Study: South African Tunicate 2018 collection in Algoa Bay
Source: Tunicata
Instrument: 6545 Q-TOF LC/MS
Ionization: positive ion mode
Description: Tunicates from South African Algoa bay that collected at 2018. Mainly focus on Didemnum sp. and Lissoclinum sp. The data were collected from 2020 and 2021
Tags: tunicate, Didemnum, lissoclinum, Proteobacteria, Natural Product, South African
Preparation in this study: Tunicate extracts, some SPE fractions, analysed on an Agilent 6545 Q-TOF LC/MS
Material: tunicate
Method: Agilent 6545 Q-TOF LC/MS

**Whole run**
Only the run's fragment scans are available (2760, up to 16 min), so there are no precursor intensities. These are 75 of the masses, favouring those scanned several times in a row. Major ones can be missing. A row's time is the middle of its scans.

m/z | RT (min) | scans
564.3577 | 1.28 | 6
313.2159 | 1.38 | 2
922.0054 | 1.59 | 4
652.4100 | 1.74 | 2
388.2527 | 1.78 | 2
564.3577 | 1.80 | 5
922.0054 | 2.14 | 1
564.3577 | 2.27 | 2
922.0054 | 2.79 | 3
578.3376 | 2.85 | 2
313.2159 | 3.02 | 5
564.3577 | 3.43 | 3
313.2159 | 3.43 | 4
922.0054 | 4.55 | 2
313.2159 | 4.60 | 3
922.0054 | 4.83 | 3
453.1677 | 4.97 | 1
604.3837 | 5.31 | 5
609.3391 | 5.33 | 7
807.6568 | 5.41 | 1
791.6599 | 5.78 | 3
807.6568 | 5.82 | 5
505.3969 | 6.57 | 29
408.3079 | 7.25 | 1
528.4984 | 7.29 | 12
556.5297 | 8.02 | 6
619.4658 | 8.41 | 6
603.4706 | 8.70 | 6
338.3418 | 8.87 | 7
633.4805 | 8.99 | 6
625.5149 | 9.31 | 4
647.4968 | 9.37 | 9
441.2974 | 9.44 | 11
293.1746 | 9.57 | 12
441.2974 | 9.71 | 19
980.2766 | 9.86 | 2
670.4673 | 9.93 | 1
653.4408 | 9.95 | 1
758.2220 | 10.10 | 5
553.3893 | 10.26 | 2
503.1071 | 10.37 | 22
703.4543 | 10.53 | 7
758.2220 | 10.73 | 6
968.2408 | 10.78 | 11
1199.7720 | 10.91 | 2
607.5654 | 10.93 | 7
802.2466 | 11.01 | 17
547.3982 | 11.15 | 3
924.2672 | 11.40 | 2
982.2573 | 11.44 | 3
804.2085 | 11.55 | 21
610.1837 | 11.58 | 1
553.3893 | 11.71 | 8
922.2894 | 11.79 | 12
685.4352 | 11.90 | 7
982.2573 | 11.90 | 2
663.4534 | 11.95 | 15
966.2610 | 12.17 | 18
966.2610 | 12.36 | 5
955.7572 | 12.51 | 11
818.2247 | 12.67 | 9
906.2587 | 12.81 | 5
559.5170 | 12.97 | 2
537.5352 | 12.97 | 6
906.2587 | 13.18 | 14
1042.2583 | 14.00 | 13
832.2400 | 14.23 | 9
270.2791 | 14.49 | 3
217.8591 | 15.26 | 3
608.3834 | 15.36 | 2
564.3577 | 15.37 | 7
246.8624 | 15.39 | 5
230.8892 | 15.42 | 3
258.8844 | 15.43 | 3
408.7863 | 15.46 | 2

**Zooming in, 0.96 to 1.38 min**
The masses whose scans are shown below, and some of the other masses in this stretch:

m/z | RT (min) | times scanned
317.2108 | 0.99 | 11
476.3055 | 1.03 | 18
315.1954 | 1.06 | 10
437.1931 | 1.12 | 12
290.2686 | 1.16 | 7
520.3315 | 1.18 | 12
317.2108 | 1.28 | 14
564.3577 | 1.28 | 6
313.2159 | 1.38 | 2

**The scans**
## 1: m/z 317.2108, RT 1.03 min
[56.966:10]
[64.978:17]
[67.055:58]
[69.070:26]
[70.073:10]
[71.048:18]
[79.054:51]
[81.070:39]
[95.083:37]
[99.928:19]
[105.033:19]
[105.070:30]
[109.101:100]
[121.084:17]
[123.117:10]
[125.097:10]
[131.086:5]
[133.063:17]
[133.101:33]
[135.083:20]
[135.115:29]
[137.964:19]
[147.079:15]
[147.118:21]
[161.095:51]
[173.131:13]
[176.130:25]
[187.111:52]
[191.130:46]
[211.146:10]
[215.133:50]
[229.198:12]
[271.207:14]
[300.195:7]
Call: The ion is C20H29O3+. Confidence 1.00.
Peaks: m/z 67.055 C5H7+; m/z 69.070 C5H9+; m/z 71.048 C4H7O+; m/z 79.054 C6H7+; m/z 81.070 C6H9+; m/z 105.033 C7H5O+; m/z 105.070 C8H9+; m/z 109.101 C8H13+; m/z 123.117 C9H15+; m/z 125.097 C8H13O+; m/z 131.086 C10H11+; m/z 133.101 C10H13+; m/z 147.118 C11H15+; m/z 187.111 C13H15O+; m/z 271.207 C19H27O+ (CH2O2 lost)
Ranked candidates for C20H28O3 [M+H]+: hydroxyretinoate, CC(C=CC1=C(C)C(O)CCC1(C)C)=CC=CC(C)=CC(=O)O (0.23); CC(C=CC=C(C)C1C=C2C(C)(C)CCCC2(C)O1)=CC(=O)O (0.03); other (0.74)

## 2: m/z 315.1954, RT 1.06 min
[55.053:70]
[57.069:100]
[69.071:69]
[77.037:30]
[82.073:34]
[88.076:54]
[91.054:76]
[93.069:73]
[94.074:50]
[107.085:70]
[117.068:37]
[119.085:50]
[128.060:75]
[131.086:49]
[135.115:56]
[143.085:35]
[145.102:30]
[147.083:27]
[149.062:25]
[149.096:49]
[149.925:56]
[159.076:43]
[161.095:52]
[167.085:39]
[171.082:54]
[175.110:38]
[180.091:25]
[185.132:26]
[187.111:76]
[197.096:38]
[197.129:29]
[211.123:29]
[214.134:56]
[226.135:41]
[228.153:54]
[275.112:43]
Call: The ion is C20H27O3+. Confidence 0.99.
Peaks: m/z 55.053 C4H7+; m/z 57.069 C4H9+; m/z 69.071 C5H9+; m/z 91.054 C7H7+; m/z 93.069 C7H9+; m/z 107.085 C8H11+; m/z 119.085 C9H11+; m/z 131.086 C10H11+; m/z 143.085 C11H11+; m/z 145.102 C11H13+; m/z 149.096 C10H13O+; m/z 167.085 C13H11+; m/z 185.132 C14H17+; m/z 187.111 C13H15O+; m/z 197.096 C14H13O+; m/z 214.134 C15H18O+•; m/z 226.135 C16H18O+•

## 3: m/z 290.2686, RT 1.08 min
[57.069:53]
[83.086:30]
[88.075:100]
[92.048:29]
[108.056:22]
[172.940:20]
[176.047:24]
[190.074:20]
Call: The ion is C16H36NO3+. Confidence 0.97.
Peaks: m/z 57.069 C4H9+; m/z 83.086 C6H11+; m/z 88.075 C4H10NO+
Ranked candidates: hydroxyhexadecanoate, CCCCCCCCCCCCCCC(O)C(=O)O as [M+NH4]+ (0.29); 1-[bis(2-hydroxyethyl)amino]dodecan-2-ol, CCCCCCCCCCC(O)CN(CCO)CCO as [M+H]+ (0.03); other (0.68)

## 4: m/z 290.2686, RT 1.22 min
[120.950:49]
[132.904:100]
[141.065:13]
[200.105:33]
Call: Best ion formula, uncertain: C16H36NO3+. A better scan would help confirm this. Much of the strong signal is not assigned to this ion.

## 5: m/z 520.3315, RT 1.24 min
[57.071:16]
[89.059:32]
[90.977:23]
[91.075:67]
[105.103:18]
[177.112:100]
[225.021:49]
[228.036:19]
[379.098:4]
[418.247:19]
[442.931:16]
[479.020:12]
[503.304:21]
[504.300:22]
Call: Best ion formula, uncertain: C22H50NO12+. Confidence 0.74.
Peaks: m/z 89.059 C4H9O2+; m/z 91.075 C4H11O2+; m/z 177.112 C8H17O4+; m/z 503.304 C22H47O12+ (NH3 lost); m/z 504.300 C21H46NO12+ (CH4 lost)

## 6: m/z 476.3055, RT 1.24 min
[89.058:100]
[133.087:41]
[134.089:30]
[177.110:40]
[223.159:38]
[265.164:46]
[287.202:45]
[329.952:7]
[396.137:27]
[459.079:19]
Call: Best ion formula, uncertain: C20H46NO11+. Much of the strong signal is not assigned to this ion.

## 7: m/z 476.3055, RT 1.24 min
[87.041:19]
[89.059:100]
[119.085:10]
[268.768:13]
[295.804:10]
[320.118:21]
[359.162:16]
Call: Best ion formula, uncertain: C20H46NO11+. Confidence 0.75.
Peaks: m/z 89.059 C4H9O2+; m/z 119.085 C9H11+; m/z 320.118 C9H22NO11+

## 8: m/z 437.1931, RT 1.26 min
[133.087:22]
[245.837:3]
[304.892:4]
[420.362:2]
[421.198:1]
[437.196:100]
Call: Best ion formula, uncertain: C24H30NaO6+. A better scan would help confirm this.

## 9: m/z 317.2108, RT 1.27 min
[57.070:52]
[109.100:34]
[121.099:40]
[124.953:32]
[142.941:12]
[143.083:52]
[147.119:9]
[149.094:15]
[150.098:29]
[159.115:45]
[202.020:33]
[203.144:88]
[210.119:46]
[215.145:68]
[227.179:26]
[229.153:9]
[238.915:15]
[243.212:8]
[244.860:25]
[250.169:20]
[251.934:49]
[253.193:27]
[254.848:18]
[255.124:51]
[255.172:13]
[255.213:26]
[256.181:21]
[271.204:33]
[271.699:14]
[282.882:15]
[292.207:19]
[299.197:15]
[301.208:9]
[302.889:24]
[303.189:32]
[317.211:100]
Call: The ion is C20H29O3+. Much of the strong signal is not assigned to this ion.

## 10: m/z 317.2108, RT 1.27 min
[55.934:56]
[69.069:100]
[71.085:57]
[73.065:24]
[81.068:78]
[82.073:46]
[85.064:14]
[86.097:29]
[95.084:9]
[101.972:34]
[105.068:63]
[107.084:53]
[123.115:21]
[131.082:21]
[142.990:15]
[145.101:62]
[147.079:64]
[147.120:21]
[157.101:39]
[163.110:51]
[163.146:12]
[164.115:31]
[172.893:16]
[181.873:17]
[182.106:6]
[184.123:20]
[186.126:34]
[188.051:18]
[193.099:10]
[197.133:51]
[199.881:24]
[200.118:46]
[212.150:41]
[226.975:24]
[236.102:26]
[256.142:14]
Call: Small ions: 157.101 C12H13+, 145.101 C11H13+, 86.097 C5H12N+, 73.065 C4H9O+, 71.085 C5H11+. No confident formula. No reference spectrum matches.

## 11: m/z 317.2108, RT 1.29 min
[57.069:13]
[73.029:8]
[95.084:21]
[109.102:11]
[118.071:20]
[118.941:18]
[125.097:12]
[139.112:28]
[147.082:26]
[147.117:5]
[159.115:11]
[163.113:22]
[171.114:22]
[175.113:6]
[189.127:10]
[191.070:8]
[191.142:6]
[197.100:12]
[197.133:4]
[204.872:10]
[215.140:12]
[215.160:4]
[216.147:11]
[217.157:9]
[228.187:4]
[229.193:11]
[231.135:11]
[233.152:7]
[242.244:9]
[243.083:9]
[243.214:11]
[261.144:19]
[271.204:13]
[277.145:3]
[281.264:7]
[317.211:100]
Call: The ion is C20H29O3+.

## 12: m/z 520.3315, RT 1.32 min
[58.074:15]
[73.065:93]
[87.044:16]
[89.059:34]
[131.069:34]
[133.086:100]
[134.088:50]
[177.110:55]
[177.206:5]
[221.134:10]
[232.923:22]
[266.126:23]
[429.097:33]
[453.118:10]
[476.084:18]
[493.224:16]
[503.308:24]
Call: Likely undecaethylene glycol, OCCOCCOCCOCCOCCOCCOCCOCCOCCOCCOCCO (C22H46O12, [M+NH4]+).

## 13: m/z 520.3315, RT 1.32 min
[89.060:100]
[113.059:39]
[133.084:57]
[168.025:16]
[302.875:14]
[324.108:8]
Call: Likely undecaethylene glycol, OCCOCCOCCOCCOCCOCCOCCOCCOCCOCCOCCO (C22H46O12, [M+NH4]+). Confidence 0.83.
Peaks: m/z 89.060 C4H9O2+; m/z 113.059 C6H9O2+
Ranked candidates for C22H46O12 [M+NH4]+: undecaethylene glycol, OCCOCCOCCOCCOCCOCCOCCOCCOCCOCCOCCO (0.83); other (0.17)

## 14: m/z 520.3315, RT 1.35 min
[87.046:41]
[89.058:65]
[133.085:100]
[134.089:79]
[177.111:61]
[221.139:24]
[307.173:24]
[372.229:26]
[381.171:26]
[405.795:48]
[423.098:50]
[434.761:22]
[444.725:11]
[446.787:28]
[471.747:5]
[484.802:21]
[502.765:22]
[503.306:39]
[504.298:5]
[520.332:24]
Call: Likely undecaethylene glycol, OCCOCCOCCOCCOCCOCCOCCOCCOCCOCCOCCO (C22H46O12, [M+NH4]+). Much of the strong signal is not assigned to this ion.

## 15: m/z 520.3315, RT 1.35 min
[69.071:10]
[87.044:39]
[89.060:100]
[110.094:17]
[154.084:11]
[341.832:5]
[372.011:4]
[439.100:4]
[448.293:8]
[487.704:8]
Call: Likely undecaethylene glycol, OCCOCCOCCOCCOCCOCCOCCOCCOCCOCCOCCO (C22H46O12, [M+NH4]+). Confidence 0.83.
Peaks: m/z 69.071 C5H9+; m/z 87.044 C4H7O2+; m/z 89.060 C4H9O2+
Ranked candidates for C22H46O12 [M+NH4]+: undecaethylene glycol, OCCOCCOCCOCCOCCOCCOCCOCCOCCOCCOCCO (0.83); other (0.17)

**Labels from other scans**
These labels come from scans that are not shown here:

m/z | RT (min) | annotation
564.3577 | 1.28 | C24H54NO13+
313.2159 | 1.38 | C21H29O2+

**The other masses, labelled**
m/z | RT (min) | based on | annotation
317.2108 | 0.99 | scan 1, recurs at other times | C20H29O3+ (perhaps background, or a peak's tail)
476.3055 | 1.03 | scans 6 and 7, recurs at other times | tentatively C20H46NO11+ (the spectrum may be mixed) (perhaps background, or a peak's tail)
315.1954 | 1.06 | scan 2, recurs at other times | C20H27O3+ (perhaps background, or a peak's tail)
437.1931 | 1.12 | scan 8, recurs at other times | tentatively C24H30NaO6+ (perhaps background, or a peak's tail)
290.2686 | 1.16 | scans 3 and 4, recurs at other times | C16H36NO3+ (perhaps background, or a peak's tail)
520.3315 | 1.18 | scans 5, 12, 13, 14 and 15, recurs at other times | likely undecaethylene glycol, C22H46O12 [M+NH4]+, usually a lab contaminant (perhaps background, or a peak's tail)
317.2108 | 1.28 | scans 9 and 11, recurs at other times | probably C20H29O3+ (the spectrum may be mixed) (perhaps background, or a peak's tail)